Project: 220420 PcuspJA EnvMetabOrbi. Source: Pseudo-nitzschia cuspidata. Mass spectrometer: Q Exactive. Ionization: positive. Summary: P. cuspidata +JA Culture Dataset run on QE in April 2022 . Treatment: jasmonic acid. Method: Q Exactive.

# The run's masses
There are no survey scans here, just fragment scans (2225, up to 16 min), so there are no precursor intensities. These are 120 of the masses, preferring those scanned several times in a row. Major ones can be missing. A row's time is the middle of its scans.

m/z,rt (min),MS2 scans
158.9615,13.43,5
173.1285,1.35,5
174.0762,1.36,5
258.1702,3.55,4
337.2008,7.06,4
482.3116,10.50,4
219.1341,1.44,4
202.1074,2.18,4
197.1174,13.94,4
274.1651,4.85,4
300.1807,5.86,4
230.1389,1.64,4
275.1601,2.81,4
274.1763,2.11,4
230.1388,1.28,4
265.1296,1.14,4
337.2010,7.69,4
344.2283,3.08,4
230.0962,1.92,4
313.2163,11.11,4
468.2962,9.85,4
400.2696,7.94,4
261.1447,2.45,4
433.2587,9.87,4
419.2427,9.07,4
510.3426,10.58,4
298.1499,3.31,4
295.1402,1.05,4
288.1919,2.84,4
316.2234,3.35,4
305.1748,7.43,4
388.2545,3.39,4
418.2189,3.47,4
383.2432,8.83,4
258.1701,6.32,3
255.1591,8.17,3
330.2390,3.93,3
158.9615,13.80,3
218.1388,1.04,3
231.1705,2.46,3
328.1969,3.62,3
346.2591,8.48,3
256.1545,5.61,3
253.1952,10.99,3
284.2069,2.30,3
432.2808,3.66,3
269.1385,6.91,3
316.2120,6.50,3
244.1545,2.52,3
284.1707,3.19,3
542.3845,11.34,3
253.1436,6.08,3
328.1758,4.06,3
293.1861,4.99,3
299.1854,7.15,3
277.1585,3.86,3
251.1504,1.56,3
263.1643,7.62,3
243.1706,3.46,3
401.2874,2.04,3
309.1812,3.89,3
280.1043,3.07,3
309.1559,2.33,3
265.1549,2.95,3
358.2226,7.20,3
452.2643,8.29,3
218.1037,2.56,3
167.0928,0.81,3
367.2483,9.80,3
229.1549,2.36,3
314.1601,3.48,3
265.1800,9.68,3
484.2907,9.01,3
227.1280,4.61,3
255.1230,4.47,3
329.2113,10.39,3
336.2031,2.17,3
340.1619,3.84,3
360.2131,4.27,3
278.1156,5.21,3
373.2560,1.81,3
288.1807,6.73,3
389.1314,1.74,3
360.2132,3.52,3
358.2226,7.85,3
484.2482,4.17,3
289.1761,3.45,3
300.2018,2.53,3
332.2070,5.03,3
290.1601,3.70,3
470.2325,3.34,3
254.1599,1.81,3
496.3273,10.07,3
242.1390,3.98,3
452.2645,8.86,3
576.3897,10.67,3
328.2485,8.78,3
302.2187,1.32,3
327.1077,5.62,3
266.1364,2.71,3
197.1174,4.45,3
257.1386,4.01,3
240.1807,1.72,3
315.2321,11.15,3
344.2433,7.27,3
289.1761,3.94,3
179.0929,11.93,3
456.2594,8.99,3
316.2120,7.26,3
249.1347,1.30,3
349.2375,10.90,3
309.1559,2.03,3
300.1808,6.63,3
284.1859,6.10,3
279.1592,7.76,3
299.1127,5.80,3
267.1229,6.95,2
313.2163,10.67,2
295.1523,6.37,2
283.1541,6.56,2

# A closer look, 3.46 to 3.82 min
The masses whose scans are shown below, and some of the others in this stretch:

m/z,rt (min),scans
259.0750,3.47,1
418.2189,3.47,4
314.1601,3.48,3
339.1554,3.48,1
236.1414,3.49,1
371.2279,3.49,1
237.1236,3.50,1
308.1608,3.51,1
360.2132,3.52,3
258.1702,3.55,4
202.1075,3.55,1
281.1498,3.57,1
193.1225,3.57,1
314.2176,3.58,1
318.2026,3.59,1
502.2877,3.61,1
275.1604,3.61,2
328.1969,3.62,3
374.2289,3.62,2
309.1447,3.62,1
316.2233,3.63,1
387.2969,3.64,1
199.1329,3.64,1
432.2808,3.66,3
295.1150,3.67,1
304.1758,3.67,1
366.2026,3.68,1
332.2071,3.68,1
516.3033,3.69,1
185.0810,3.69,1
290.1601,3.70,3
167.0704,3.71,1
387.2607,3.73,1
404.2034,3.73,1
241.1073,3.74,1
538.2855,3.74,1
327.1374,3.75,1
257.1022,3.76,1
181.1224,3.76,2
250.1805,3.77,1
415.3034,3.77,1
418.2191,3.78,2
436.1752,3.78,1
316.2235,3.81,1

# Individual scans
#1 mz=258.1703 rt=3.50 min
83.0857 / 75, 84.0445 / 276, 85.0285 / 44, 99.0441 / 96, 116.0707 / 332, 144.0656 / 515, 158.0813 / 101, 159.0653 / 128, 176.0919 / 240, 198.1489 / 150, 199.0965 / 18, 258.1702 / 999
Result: Ion formula C13H24NO4+; adduct and structure open.
Peak assignments: 83.0857 = C6H11+ (C7H13NO4 lost); 84.0445 = C4H6NO+ (C9H18O3 lost); 85.0285 = C4H5O2+ (C9H19NO2 lost); 99.0441 = C5H7O2+ (C8H17NO2 lost); 116.0707 = C5H10NO2+ (C8H14O2 lost); 144.0656 = C6H10NO3+ (C7H14O lost); 158.0813 = C7H12NO3+ (C6H12O lost); 159.0653 = C7H11O4+ (C6H13N lost); 176.0919 = C7H14NO4+ (C6H10 lost); 198.1489 = C11H20NO2+ (C2H4O2 lost); 258.1702 = C13H24NO4+ (precursor)

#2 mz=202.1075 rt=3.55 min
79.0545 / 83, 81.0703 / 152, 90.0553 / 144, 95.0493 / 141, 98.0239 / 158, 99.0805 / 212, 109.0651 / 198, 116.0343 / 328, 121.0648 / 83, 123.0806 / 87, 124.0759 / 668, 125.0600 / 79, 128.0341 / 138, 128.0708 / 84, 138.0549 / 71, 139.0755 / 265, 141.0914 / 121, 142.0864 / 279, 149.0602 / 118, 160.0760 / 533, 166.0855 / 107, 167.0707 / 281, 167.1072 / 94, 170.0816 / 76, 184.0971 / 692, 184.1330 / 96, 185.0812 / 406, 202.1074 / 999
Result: C9H16NO4+; most likely C9H15NO4 as [M+H]+. No structure assigned.
Peak assignments: 79.0545 = C6H7+ (C3H9NO4 lost); 81.0703 = C6H9+ (C3H7NO4 lost); 90.0553 = C3H8NO2+ (C6H8O2 lost); 95.0493 = C6H7O+ (C3H9NO3 lost); 98.0239 = C4H4NO2+ (C5H12O2 lost); 99.0805 = C6H11O+ (C3H5NO3 lost); 109.0651 = C7H9O+ (C2H7NO3 lost); 116.0343 = C4H6NO3+ (C5H10O lost); 121.0648 = C8H9O+; 124.0759 = C7H10NO+ (C2H6O3 lost); 125.0600 = C7H9O2+ (C2H7NO2 lost); 128.0341 = C5H6NO3+ (C4H10O lost); 128.0708 = C6H10NO2+ (C3H6O2 lost); 138.0549 = C7H8NO2+; 139.0755 = C8H11O2+ (CH5NO2 lost); 141.0914 = C8H13O2+ (CH3NO2 lost); 142.0864 = C7H12NO2+ (C2H4O2 lost); 149.0602 = C9H9O2+ (2 H2O + NH3 lost); 166.0855 = C9H12NO2+ (2 H2O lost); 167.0707 = C9H11O3+ (H2O + NH3 lost); 170.0816 = C8H12NO3+ (CH4O lost); 184.0971 = C9H14NO3+ (H2O lost); 185.0812 = C9H13O4+ (NH3 lost); 202.1074 = C9H16NO4+ (precursor)

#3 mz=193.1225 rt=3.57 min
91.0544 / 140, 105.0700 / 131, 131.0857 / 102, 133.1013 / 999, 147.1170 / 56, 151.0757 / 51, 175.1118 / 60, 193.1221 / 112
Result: Ion formula C12H17O2+; adduct and structure open.
Possible structures for C12H16O2 [M+H]+ (probability): CC(=O)OC1CC2CC1C1CC=CC21 0.11; C=C(C)C1C=CC2(C)OC(=O)CC2C1 0.06; something else 0.83
Peak assignments: 91.0544 = C7H7+ (C5H10O2 lost); 105.0700 = C8H9+ (C4H8O2 lost); 147.1170 = C11H15+ (CH2O2 lost); 151.0757 = C9H11O2+ (C3H6 lost); 175.1118 = C12H15O+ (H2O lost); 193.1221 = C12H17O2+ (precursor)

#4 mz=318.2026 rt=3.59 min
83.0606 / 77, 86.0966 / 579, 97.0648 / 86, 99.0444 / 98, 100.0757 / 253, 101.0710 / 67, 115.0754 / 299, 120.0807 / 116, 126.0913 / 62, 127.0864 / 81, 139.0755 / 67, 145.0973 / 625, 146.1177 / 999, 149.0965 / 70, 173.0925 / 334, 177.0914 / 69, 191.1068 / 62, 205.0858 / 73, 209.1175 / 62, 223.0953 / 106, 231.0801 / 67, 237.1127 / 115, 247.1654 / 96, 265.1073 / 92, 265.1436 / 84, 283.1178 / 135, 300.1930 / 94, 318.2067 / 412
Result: C14H28N3O5+; most likely C14H27N3O5 as [M+H]+. No structure assigned.
Peak assignments: 83.0606 = C4H7N2+; 86.0966 = C5H12N+; 97.0648 = C6H9O+; 99.0444 = C5H7O2+; 100.0757 = C5H10NO+; 101.0710 = C4H9N2O+; 115.0754 = C6H11O2+; 120.0807 = C8H10N+; 126.0913 = C7H12NO+ (C7H16N2O4 lost); 127.0864 = C6H11N2O+ (C8H17NO4 lost); 139.0755 = C8H11O2+ (C6H17N3O3 lost); 145.0973 = C6H13N2O2+ (C8H15NO3 lost); 146.1177 = C7H16NO2+ (C7H12N2O3 lost); 149.0965 = C10H13O+; 173.0925 = C7H13N2O3+ (C7H15NO2 lost); 177.0914 = C11H13O2+; 191.1068 = C12H15O2+; 209.1175 = C12H17O3+; 247.1654 = C11H23N2O4+ (C3H5NO lost); 300.1930 = C14H26N3O4+ (H2O lost)

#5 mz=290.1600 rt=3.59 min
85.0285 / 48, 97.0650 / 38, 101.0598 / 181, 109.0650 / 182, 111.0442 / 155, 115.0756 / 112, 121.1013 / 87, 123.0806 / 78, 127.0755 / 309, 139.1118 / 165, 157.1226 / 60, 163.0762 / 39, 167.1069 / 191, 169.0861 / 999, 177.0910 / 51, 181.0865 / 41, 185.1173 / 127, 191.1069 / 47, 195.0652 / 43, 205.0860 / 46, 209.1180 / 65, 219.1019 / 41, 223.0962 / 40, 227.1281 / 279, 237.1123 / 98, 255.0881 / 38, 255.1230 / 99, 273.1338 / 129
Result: Ion formula C13H24NO6+; adduct and structure open.
Peak assignments: 85.0285 = C4H5O2+; 101.0598 = C5H9O2+ (C8H15NO4 lost); 109.0650 = C7H9O+ (C6H15NO5 lost); 111.0442 = C6H7O2+ (C7H17NO4 lost); 115.0756 = C6H11O2+ (C7H13NO4 lost); 127.0755 = C7H11O2+ (C6H13NO4 lost); 139.1118 = C9H15O+ (C4H9NO5 lost); 157.1226 = C9H17O2+ (C4H7NO4 lost); 167.1069 = C10H15O2+ (C3H9NO4 lost); 169.0861 = C9H13O3+ (C4H11NO3 lost); 177.0910 = C11H13O2+; 181.0865 = C10H13O3+; 185.1173 = C10H17O3+ (C3H7NO3 lost); 191.1069 = C12H15O2+; 195.0652 = C10H11O4+; 205.0860 = C12H13O3+; 209.1180 = C12H17O3+; 219.1019 = C13H15O3+; 227.1281 = C12H19O4+ (CH5NO2 lost); 237.1123 = C13H17O4+ (2 H2O + NH3 lost); 255.1230 = C13H19O5+ (H2O + NH3 lost); 273.1338 = C13H21O6+ (NH3 lost)

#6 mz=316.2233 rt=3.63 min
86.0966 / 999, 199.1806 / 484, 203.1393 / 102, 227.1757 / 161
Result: C15H30N3O4+; most likely C15H29N3O4 as [M+H]+. No structure assigned. Class: Polypeptides.
Possible structures for C15H29N3O4 [M+H]+ (probability): Ile-Ile-Ala, CCC(C)C(N)C(=O)NC(C(=O)NC(C)C(=O)O)C(C)CC 0.09; Leu-Leu-Ala, CC(C)CC(N)C(=O)NC(CC(C)C)C(=O)NC(C)C(=O)O 0.06; Ile-Leu-Ala, CCC(C)C(N)C(=O)NC(CC(C)C)C(=O)NC(C)C(=O)O 0.06; Leu-Ile-Ala, CCC(C)C(NC(=O)C(N)CC(C)C)C(=O)NC(C)C(=O)O 0.05; something else 0.74
Peak assignments: 86.0966 = C5H12N+; 199.1806 = C11H23N2O+ (C4H7NO3 lost); 203.1393 = C9H19N2O3+ (C6H11NO lost); 227.1757 = C12H23N2O2+ (C3H7NO2 lost)

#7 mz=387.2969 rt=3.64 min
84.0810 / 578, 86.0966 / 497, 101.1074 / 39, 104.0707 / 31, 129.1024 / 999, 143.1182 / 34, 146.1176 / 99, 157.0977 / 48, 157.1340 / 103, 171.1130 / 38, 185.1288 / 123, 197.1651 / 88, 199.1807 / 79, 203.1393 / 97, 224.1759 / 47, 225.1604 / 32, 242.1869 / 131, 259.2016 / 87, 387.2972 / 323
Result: C19H39N4O4+; most likely C19H38N4O4 as [M+H]+. No structure assigned. Class: Polypeptides.
Peak assignments: 84.0810 = C5H10N+; 86.0966 = C5H12N+; 129.1024 = C6H13N2O+; 146.1176 = C7H16NO2+; 157.0977 = C7H13N2O2+; 157.1340 = C8H17N2O+; 185.1288 = C9H17N2O2+; 197.1651 = C11H21N2O+ (C8H18N2O3 lost); 199.1807 = C11H23N2O+ (C8H16N2O3 lost); 203.1393 = C9H19N2O3+ (C10H20N2O lost); 224.1759 = C12H22N3O+ (C7H17NO3 lost); 242.1869 = C12H24N3O2+ (C7H15NO2 lost); 259.2016 = C13H27N2O3+ (C6H12N2O lost); 387.2972 = C19H39N4O4+ (precursor)

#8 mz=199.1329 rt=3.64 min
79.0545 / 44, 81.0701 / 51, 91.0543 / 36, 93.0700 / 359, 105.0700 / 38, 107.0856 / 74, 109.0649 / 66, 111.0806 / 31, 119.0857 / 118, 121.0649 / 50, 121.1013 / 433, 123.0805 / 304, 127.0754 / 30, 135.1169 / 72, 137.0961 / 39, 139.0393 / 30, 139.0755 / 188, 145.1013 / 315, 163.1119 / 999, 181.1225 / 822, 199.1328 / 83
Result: C11H19O3+; most likely C11H18O3 as [M+H]+. No structure assigned.
Peak assignments: 79.0545 = C6H7+ (C5H12O3 lost); 81.0701 = C6H9+ (C5H10O3 lost); 93.0700 = C7H9+ (C4H10O3 lost); 107.0856 = C8H11+ (C3H8O3 lost); 109.0649 = C7H9O+ (C4H10O2 lost); 119.0857 = C9H11+; 121.0649 = C8H9O+; 135.1169 = C10H15+ (CH2O2 + H2O lost); 139.0755 = C8H11O2+ (C3H8O lost); 145.1013 = C11H13+ (3 H2O lost); 163.1119 = C11H15O+ (2 H2O lost); 181.1225 = C11H17O2+ (H2O lost); 199.1328 = C11H19O3+ (precursor)

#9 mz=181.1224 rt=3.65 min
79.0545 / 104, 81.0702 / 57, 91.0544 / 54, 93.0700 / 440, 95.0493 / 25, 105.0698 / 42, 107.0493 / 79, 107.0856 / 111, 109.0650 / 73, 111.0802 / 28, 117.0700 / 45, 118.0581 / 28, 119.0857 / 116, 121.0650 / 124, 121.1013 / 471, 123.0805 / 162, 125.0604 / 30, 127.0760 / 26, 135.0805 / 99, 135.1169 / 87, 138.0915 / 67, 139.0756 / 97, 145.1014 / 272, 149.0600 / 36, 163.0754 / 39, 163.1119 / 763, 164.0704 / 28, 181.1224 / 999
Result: Ion formula C11H17O2+; adduct and structure open.
Peak assignments: 79.0545 = C6H7+ (C5H10O2 lost); 81.0702 = C6H9+ (C5H8O2 lost); 91.0544 = C7H7+ (C4H10O2 lost); 93.0700 = C7H9+ (C4H8O2 lost); 105.0698 = C8H9+ (C3H8O2 lost); 107.0493 = C7H7O+ (C4H10O lost); 107.0856 = C8H11+ (C3H6O2 lost); 109.0650 = C7H9O+ (C4H8O lost); 117.0700 = C9H9+; 119.0857 = C9H11+ (C2H6O2 lost); 121.0650 = C8H9O+ (C3H8O lost); 135.0805 = C9H11O+ (C2H6O lost); 135.1169 = C10H15+ (CH2O2 lost); 139.0756 = C8H11O2+ (C3H6 lost); 145.1014 = C11H13+ (2 H2O lost); 163.1119 = C11H15O+ (H2O lost); 181.1224 = C11H17O2+ (precursor)

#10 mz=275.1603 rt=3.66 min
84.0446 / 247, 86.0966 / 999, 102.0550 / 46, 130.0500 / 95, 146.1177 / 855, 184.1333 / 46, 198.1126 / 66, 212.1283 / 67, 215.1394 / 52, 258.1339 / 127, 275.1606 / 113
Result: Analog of gamma-Glutamylleucine (CC(C)CC(NC(=O)CCC(N)C(=O)O)C(=O)O); mass difference +14.0157, +CH2. Formula C12H22N2O5, [M+H]+. Likely change: one more CH2 (methylated form or homolog).
Peak assignments: 84.0446 = C4H6NO+ (C8H17NO4 lost); 86.0966 = C5H12N+ (C7H11NO5 lost); 102.0550 = C4H8NO2+ (C8H15NO3 lost); 130.0500 = C5H8NO3+ (C7H15NO2 lost); 146.1177 = C7H16NO2+ (C5H7NO3 lost); 184.1333 = C10H18NO2+ (C2H5NO3 lost); 198.1126 = C10H16NO3+ (C2H7NO2 lost); 212.1283 = C11H18NO3+ (CH5NO2 lost); 258.1339 = C12H20NO5+ (NH3 lost); 275.1606 = C12H23N2O5+ (precursor)

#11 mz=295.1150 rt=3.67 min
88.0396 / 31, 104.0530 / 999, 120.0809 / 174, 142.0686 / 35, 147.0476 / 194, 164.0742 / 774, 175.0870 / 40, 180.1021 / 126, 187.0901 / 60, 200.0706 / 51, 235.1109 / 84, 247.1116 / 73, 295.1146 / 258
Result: C11H23N2O3S2+; most likely C11H22N2O3S2 as [M+H]+. No structure assigned. Class: Carboxylic acids and derivatives.
Possible structures for C11H22N2O3S2 [M+H]+ (probability): COC(=O)C(CCSC)NC(=O)C(N)CCSC (in silico) 0.19; something else 0.81
Peak assignments: 104.0530 = C4H10NS+ (C7H13NO3S lost); 120.0809 = C8H10N+; 147.0476 = C6H11O2S+ (C5H12N2OS lost); 164.0742 = C6H14NO2S+ (C5H9NOS lost); 180.1021 = C10H14NO2+; 187.0901 = C8H15N2OS+ (C3H8O2S lost); 235.1109 = C9H19N2O3S+ (C2H4S lost); 247.1116 = C10H19N2O3S+ (CH4S lost); 295.1146 = C11H23N2O3S2+ (precursor)

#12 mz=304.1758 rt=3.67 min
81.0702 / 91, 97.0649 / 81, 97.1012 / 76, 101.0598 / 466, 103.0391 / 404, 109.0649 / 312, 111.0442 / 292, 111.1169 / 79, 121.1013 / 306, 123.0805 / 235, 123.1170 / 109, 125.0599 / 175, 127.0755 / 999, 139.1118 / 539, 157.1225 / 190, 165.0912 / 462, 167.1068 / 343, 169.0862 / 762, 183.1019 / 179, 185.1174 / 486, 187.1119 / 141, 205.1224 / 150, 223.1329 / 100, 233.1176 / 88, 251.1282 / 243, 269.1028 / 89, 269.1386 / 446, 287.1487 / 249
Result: C14H26NO6+; most likely C14H22O6 as [M+NH4]+. No structure assigned.
Peak assignments: 81.0702 = C6H9+; 97.0649 = C6H9O+; 97.1012 = C7H13+; 101.0598 = C5H9O2+; 103.0391 = C4H7O3+; 109.0649 = C7H9O+ (C7H17NO5 lost); 111.0442 = C6H7O2+ (C8H19NO4 lost); 111.1169 = C8H15+ (C6H11NO6 lost); 123.1170 = C9H15+ (C5H11NO6 lost); 125.0599 = C7H9O2+ (C7H17NO4 lost); 127.0755 = C7H11O2+ (C7H15NO4 lost); 139.1118 = C9H15O+ (C5H11NO5 lost); 157.1225 = C9H17O2+ (C5H9NO4 lost); 165.0912 = C10H13O2+; 167.1068 = C10H15O2+ (C4H11NO4 lost); 169.0862 = C9H13O3+ (C5H13NO3 lost); 183.1019 = C10H15O3+ (C4H11NO3 lost); 185.1174 = C10H17O3+ (C4H9NO3 lost); 187.1119 = C13H15O+; 205.1224 = C13H17O2+; 223.1329 = C13H19O3+; 233.1176 = C14H17O3+; 251.1282 = C14H19O4+ (2 H2O + NH3 lost); 269.1386 = C14H21O5+ (H2O + NH3 lost); 287.1487 = C14H23O6+ (NH3 lost)

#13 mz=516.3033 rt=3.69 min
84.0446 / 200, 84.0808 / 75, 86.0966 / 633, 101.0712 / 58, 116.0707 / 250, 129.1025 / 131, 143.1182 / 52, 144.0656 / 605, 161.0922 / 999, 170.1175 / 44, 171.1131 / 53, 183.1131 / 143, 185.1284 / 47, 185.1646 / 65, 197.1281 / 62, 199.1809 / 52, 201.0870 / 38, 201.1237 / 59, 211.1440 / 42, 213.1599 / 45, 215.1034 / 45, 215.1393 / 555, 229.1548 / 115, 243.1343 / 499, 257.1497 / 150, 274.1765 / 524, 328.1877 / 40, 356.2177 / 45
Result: C23H42N5O8+; most likely C23H41N5O8 as [M+H]+. No structure assigned.
Peak assignments: 84.0446 = C4H6NO+; 84.0808 = C5H10N+; 86.0966 = C5H12N+; 101.0712 = C4H9N2O+; 116.0707 = C5H10NO2+; 129.1025 = C6H13N2O+; 143.1182 = C7H15N2O+; 144.0656 = C6H10NO3+; 161.0922 = C6H13N2O3+; 170.1175 = C9H16NO2+; 171.1131 = C8H15N2O2+; 183.1131 = C9H15N2O2+; 185.1284 = C9H17N2O2+; 185.1646 = C10H21N2O+; 197.1281 = C10H17N2O2+; 199.1809 = C11H23N2O+; 201.1237 = C9H17N2O3+; 211.1440 = C11H19N2O2+; 213.1599 = C11H21N2O2+; 215.1034 = C9H15N2O4+; 215.1393 = C10H19N2O3+; 229.1548 = C11H21N2O3+; 243.1343 = C11H19N2O4+; 257.1497 = C12H21N2O4+; 274.1765 = C12H24N3O4+; 328.1877 = C15H26N3O5+ (C8H16N2O3 lost); 356.2177 = C17H30N3O5+ (C6H12N2O3 lost)

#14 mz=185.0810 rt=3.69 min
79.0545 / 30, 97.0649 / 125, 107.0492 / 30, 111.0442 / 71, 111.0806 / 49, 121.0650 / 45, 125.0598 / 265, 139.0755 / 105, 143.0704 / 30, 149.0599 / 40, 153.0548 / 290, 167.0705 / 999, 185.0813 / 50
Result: Level 3: related to the [M+H]+ ion of 3-(4-methoxy-6-oxopyran-2-yl)butanoic acid, COc1cc(C(C)CC(=O)O)oc(=O)c1, with -CO (-27.9949 Da). That gives C9H12O4 ([M+H]+). The link is tentative.
Peak assignments: 79.0545 = C6H7+ (C3H6O4 lost); 97.0649 = C6H9O+ (C3H4O3 lost); 107.0492 = C7H7O+ (C2H6O3 lost); 111.0442 = C6H7O2+ (C3H6O2 lost); 111.0806 = C7H11O+ (C2H2O3 lost); 125.0598 = C7H9O2+ (C2H4O2 lost); 139.0755 = C8H11O2+ (CH2O2 lost); 153.0548 = C8H9O3+ (CH4O lost); 167.0705 = C9H11O3+ (H2O lost); 185.0813 = C9H13O4+ (precursor)

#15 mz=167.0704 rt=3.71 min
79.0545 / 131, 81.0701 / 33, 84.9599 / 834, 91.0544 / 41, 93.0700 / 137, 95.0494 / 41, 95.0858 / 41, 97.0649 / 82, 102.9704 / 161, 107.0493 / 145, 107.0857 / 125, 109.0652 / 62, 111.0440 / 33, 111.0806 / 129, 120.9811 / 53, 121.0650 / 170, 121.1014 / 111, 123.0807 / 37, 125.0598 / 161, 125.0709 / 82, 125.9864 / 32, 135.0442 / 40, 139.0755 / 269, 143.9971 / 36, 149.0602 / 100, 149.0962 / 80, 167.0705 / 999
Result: Appears at about the same time as scan 14, and the two masses fit one molecule, C9H12O4, as [M+H]+ there and [M+H-H2O]+ here. So this ion is probably C9H11O3+.
Peak assignments: 79.0545 = C6H7+ (C3H4O3 lost); 91.0544 = C7H7+ (C2H4O3 lost); 93.0700 = C7H9+ (C2H2O3 lost); 95.0494 = C6H7O+ (C3H4O2 lost); 95.0858 = C7H11+ (C2O3 lost); 97.0649 = C6H9O+ (C3H2O2 lost); 107.0493 = C7H7O+ (C2H4O2 lost); 109.0652 = C7H9O+ (C2H2O2 lost); 111.0806 = C7H11O+ (C2O2 lost); 121.0650 = C8H9O+ (CH2O2 lost); 125.0598 = C7H9O2+ (C2H2O lost); 135.0442 = C8H7O2+ (CH4O lost); 139.0755 = C8H11O2+ (CO lost); 149.0602 = C9H9O2+ (H2O lost); 167.0705 = C9H11O3+ (precursor)

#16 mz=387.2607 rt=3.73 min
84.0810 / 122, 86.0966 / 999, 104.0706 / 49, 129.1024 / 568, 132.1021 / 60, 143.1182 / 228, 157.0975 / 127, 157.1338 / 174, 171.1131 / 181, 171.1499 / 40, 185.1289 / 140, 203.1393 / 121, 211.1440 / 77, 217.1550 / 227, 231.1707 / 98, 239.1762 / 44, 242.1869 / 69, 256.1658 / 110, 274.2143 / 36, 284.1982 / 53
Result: C18H35N4O5+; most likely C18H34N4O5 as [M+H]+. No structure assigned.
Peak assignments: 84.0810 = C5H10N+; 86.0966 = C5H12N+; 104.0706 = C4H10NO2+; 129.1024 = C6H13N2O+; 132.1021 = C6H14NO2+; 143.1182 = C7H15N2O+; 157.0975 = C7H13N2O2+; 157.1338 = C8H17N2O+; 171.1131 = C8H15N2O2+; 185.1289 = C9H17N2O2+; 203.1393 = C9H19N2O3+ (C9H16N2O2 lost); 211.1440 = C11H19N2O2+ (C7H16N2O3 lost); 217.1550 = C10H21N2O3+ (C8H14N2O2 lost); 231.1707 = C11H23N2O3+ (C7H12N2O2 lost); 239.1762 = C13H23N2O2+ (C5H12N2O3 lost); 242.1869 = C12H24N3O2+ (C6H11NO3 lost); 256.1658 = C12H22N3O3+ (C6H13NO2 lost)

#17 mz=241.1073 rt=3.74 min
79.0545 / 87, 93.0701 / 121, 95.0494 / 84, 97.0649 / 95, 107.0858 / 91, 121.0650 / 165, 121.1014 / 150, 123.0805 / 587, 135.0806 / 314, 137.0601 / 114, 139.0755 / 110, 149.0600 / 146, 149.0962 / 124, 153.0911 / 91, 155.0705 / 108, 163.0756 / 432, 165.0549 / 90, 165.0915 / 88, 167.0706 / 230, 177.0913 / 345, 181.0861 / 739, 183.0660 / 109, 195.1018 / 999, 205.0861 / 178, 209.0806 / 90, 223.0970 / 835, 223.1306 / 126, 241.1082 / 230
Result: C12H17O5+; most likely C12H16O5 as [M+H]+. No structure assigned.
Peak assignments: 79.0545 = C6H7+ (C6H10O5 lost); 93.0701 = C7H9+ (C5H8O5 lost); 95.0494 = C6H7O+ (C6H10O4 lost); 97.0649 = C6H9O+ (C6H8O4 lost); 107.0858 = C8H11+ (C4H6O5 lost); 121.0650 = C8H9O+ (C4H8O4 lost); 135.0806 = C9H11O+ (C3H6O4 lost); 137.0601 = C8H9O2+ (C4H8O3 lost); 139.0755 = C8H11O2+ (C4H6O3 lost); 149.0600 = C9H9O2+ (C3H8O3 lost); 149.0962 = C10H13O+ (C2H4O4 lost); 153.0911 = C9H13O2+ (C3H4O3 lost); 155.0705 = C8H11O3+ (C4H6O2 lost); 163.0756 = C10H11O2+ (C2H6O3 lost); 165.0549 = C9H9O3+ (C3H8O2 lost); 165.0915 = C10H13O2+ (C2H4O3 lost); 167.0706 = C9H11O3+ (C3H6O2 lost); 177.0913 = C11H13O2+ (CH2O2 + H2O lost); 181.0861 = C10H13O3+ (C2H4O2 lost); 183.0660 = C9H11O4+ (C3H6O lost); 195.1018 = C11H15O3+ (CH2O2 lost); 205.0861 = C12H13O3+ (2 H2O lost); 209.0806 = C11H13O4+ (CH4O lost); 223.0970 = C12H15O4+ (H2O lost); 241.1082 = C12H17O5+ (precursor)

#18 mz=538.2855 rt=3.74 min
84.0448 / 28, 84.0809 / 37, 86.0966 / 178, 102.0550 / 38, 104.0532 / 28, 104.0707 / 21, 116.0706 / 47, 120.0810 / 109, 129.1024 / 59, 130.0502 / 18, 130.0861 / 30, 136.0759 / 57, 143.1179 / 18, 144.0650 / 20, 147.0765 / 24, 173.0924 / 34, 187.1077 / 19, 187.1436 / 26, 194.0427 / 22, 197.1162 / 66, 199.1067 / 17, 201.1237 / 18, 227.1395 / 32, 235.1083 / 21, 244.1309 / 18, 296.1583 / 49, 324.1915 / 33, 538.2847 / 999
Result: Comes out with scan 13, and together they fit one molecule, C23H41N5O8, as [M+H]+ there and [M+Na]+ here. The ion is then C23H41N5NaO8+.
Peak assignments: 84.0448 = C4H6NO+; 84.0809 = C5H10N+; 86.0966 = C5H12N+; 102.0550 = C4H8NO2+; 104.0707 = C4H10NO2+; 116.0706 = C5H10NO2+; 120.0810 = C8H10N+; 129.1024 = C6H13N2O+; 130.0502 = C5H8NO3+; 130.0861 = C6H12NO2+; 136.0759 = C8H10NO+; 143.1179 = C7H15N2O+; 144.0650 = C6H10NO3+; 147.0765 = C5H11N2O3+; 173.0924 = C7H13N2O3+; 187.1077 = C8H15N2O3+; 187.1436 = C9H19N2O2+; 194.0427 = C7H9NNaO4+; 197.1162 = C9H15N3O2+•; 201.1237 = C9H17N2O3+; 227.1395 = C11H19N2O3+; 235.1083 = C12H15N2O3+; 244.1309 = C13H19NNaO2+; 296.1583 = C12H23N3NaO4+; 324.1915 = C16H26N3O4+; 538.2847 = C23H41N5NaO8+ (precursor)

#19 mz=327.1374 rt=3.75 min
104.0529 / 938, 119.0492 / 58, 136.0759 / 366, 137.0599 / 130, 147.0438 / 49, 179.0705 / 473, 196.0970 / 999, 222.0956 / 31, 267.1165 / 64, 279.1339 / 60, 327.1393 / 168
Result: C15H23N2O4S+; most likely C15H22N2O4S as [M+H]+. No structure assigned. Class: Carboxylic acids and derivatives.
Possible structures for C15H22N2O4S [M+H]+ (probability): COC(=O)C(Cc1ccc(O)cc1)NC(=O)C(N)CCSC (in silico) 0.18; something else 0.82
Peak assignments: 104.0529 = C4H10NS+; 119.0492 = C8H7O+; 136.0759 = C8H10NO+ (C7H13NO3S lost); 137.0599 = C8H9O2+ (C7H14N2O2S lost); 147.0438 = C9H7O2+ (C6H16N2O2S lost); 179.0705 = C10H11O3+ (C5H12N2OS lost); 196.0970 = C10H14NO3+ (C5H9NOS lost); 267.1165 = C13H19N2O2S+ (C2H4O2 lost); 279.1339 = C14H19N2O4+ (CH4S lost); 327.1393 = C15H23N2O4S+ (precursor)

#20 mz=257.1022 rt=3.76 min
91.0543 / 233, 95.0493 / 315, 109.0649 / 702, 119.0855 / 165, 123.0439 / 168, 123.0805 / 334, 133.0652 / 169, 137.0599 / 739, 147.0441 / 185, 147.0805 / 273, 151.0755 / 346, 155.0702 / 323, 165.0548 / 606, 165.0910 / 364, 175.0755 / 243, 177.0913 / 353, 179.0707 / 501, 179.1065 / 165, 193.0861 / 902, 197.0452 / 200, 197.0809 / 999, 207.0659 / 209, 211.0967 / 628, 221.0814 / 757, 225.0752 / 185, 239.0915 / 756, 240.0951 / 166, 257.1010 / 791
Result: C12H17O6+; most likely C12H16O6 as [M+H]+. No structure assigned.
Possible structures for C12H16O6 [M+H]+ (probability): COC(=O)C12C(O)C(=O)CC(OC1C(C)=O)C2C 0.06; Massarilactone F, COC1(C)OC(=O)C23C(O)C(=O)CC(OC12)C3C 0.06; something else 0.88
Peak assignments: 91.0543 = C7H7+ (C5H10O6 lost); 95.0493 = C6H7O+ (C6H10O5 lost); 109.0649 = C7H9O+ (C5H8O5 lost); 119.0855 = C9H11+ (C3H6O6 lost); 123.0439 = C7H7O2+ (C5H10O4 lost); 133.0652 = C9H9O+ (C3H8O5 lost); 137.0599 = C8H9O2+ (C4H8O4 lost); 147.0441 = C9H7O2+; 147.0805 = C10H11O+ (C2H6O5 lost); 151.0755 = C9H11O2+ (C3H6O4 lost); 155.0702 = C8H11O3+ (C4H6O3 lost); 165.0548 = C9H9O3+ (C3H8O3 lost); 165.0910 = C10H13O2+ (C2H4O4 lost); 175.0755 = C11H11O2+; 177.0913 = C11H13O2+ (CH4O4 lost); 179.0707 = C10H11O3+ (C2H6O3 lost); 179.1065 = C11H15O2+ (CH2O4 lost); 193.0861 = C11H13O3+ (CH2O2 + H2O lost); 197.0452 = C9H9O5+ (C3H8O lost); 197.0809 = C10H13O4+ (C2H4O2 lost); 207.0659 = C11H11O4+; 211.0967 = C11H15O4+ (CH2O2 lost); 221.0814 = C12H13O4+ (2 H2O lost); 225.0752 = C11H13O5+ (CH4O lost); 239.0915 = C12H15O5+ (H2O lost); 257.1010 = C12H17O6+ (precursor)

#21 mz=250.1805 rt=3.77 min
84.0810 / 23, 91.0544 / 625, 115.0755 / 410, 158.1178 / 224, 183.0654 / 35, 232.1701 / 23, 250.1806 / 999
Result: C15H24NO2+; most likely C15H24NO2 as [M]+. No structure assigned.
Possible structures for C15H24NO2 [M]+ (probability): COC(=O)CCCC[N+](C)(C)Cc1ccccc1 (in silico) 0.08; C[N+](C)(CCCCCC(=O)O)Cc1ccccc1 (in silico) 0.03; benzyl-dimethyl-(3-propanoyloxypropyl)azanium, CCC(=O)OCCC[N+](C)(C)Cc1ccccc1 0.03; something else 0.86
Peak assignments: 91.0544 = C7H7+ (C8H17NO2 lost); 115.0755 = C6H11O2+ (C9H13N lost); 158.1178 = C8H16NO2+ (C7H8 lost); 250.1806 = C15H24NO2+ (precursor)

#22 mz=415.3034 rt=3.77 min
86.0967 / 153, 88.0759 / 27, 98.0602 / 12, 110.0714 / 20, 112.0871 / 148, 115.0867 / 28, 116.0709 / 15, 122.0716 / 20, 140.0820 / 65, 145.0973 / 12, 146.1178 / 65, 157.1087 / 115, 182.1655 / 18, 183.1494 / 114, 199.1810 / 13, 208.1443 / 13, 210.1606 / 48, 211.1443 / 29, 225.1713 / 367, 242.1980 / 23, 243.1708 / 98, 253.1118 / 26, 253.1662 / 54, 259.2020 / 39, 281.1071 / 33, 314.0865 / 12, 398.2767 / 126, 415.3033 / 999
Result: C19H39N6O4+; most likely C19H38N6O4 as [M+H]+. No structure assigned. Class: Polypeptides.
Peak assignments: 86.0967 = C5H12N+; 88.0759 = C4H10NO+; 110.0714 = C5H8N3+; 112.0871 = C5H10N3+; 115.0867 = C5H11N2O+; 122.0716 = C6H8N3+; 140.0820 = C6H10N3O+; 146.1178 = C7H16NO2+; 157.1087 = C6H13N4O+; 182.1655 = C10H20N3+; 183.1494 = C10H19N2O+; 210.1606 = C11H20N3O+; 211.1443 = C11H19N2O2+; 225.1713 = C11H21N4O+ (C8H18N2O3 lost); 242.1980 = C11H24N5O+ (C8H15NO3 lost); 243.1708 = C12H23N2O3+ (C7H16N4O lost); 253.1662 = C12H21N4O2+ (C7H18N2O2 lost); 259.2020 = C13H27N2O3+ (C6H12N4O lost); 398.2767 = C19H36N5O4+ (NH3 lost); 415.3033 = C19H39N6O4+ (precursor)

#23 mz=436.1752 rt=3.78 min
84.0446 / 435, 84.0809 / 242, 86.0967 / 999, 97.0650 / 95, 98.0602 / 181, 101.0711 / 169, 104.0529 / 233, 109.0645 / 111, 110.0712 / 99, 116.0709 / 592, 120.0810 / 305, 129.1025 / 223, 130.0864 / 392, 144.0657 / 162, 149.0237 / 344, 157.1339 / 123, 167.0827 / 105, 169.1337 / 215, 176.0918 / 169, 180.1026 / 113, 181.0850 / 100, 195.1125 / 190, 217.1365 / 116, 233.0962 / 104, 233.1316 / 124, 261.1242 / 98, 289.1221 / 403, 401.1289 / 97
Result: Ranked ion formulas (unconfirmed): C17H30N3O8S+ 0.66. If right, neutral C17H29N3O8S, [M+H]+. Assuming C17H30N3O8S+: fragment formulas: 289.1221 C12H21N2O4S+, 261.1242 C14H17N2O3+, 233.1316 C10H21N2O2S+, 217.1365 C10H21N2OS+, 195.1125 C10H15N2O2+, 180.1026 C10H14NO2+, 176.0918 C7H14NO4+, 169.1337 C9H17N2O+, 167.0827 C8H11N2O2+, 157.1339 C8H17N2O+, 149.0237 C8H5O3+, 144.0657 C6H10NO3+, 130.0864 C6H12NO2+, 129.1025 C6H13N2O+, 120.0810 C8H10N+, 116.0709 C5H10NO2+, 110.0712 C5H8N3+, 109.0645 C7H9O+, 104.0529 C4H10NS+, 101.0711 C4H9N2O+, 98.0602 C5H8NO+, 97.0650 C6H9O+, 86.0967 C5H12N+, 84.0809 C5H10N+, 84.0446 C4H6NO+. Precursor loses C8H13NO5 to 233.0962.

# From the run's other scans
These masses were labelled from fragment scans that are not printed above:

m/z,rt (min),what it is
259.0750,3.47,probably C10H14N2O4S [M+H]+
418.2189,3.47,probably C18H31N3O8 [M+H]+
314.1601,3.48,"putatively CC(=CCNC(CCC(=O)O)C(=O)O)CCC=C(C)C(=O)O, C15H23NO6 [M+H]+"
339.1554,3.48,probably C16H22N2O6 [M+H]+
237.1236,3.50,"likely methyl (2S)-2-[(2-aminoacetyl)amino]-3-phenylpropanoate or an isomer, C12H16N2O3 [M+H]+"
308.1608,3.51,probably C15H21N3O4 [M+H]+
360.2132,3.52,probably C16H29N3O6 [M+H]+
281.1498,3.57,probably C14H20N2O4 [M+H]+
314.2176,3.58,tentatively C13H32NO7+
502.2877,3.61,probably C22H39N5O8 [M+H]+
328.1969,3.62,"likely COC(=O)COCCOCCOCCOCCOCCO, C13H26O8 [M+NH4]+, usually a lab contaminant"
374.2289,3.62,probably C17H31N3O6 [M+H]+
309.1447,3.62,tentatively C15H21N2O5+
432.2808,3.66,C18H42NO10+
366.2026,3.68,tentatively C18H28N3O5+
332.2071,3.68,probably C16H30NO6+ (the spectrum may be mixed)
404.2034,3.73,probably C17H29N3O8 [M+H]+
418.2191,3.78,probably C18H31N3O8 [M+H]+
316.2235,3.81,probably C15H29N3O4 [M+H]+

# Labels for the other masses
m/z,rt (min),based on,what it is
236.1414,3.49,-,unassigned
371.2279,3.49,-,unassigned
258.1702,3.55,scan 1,C13H24NO4+
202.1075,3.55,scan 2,probably C9H15NO4 [M+H]+
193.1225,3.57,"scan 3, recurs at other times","C12H17O2+ (perhaps background, or a peak's tail)"
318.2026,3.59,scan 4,probably C14H27N3O5 [M+H]+
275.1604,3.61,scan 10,probably C12H22N2O5 [M+H]+
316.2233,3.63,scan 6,probably C15H29N3O4 [M+H]+
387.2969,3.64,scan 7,probably C19H38N4O4 [M+H]+
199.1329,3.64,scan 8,probably C11H18O3 [M+H]+
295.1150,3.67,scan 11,probably C11H22N2O3S2 [M+H]+
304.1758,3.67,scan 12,probably C14H22O6 [M+NH4]+
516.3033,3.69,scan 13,probably C23H41N5O8 [M+H]+
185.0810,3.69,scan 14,probably C9H12O4 [M+H]+
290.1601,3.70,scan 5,C13H24NO6+
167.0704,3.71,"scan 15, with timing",probably [M+H-H2O]+ of the molecule that gives 185.0810 (C9H12O4)
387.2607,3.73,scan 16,probably C18H34N4O5 [M+H]+
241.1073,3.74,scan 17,probably C12H16O5 [M+H]+
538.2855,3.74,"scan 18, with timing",probably [M+Na]+ of the molecule that gives 516.3033 (C23H41N5O8)
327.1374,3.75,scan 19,probably C15H22N2O4S [M+H]+
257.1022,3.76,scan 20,probably C12H16O6 [M+H]+
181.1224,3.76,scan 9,C11H17O2+
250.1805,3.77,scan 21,probably C15H24NO2 [M]+
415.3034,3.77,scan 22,probably C19H38N6O4 [M+H]+
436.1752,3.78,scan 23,unassigned

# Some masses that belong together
- At 3.69 min, 2 masses probably come from one molecule, C23H41N5O8: 516.3033 [M+H]+ and 538.2855 [M+Na]+.
- At 3.69 min, 2 masses probably come from one molecule, C9H12O4: 185.0810 [M+H]+ and 167.0704 [M+H-H2O]+.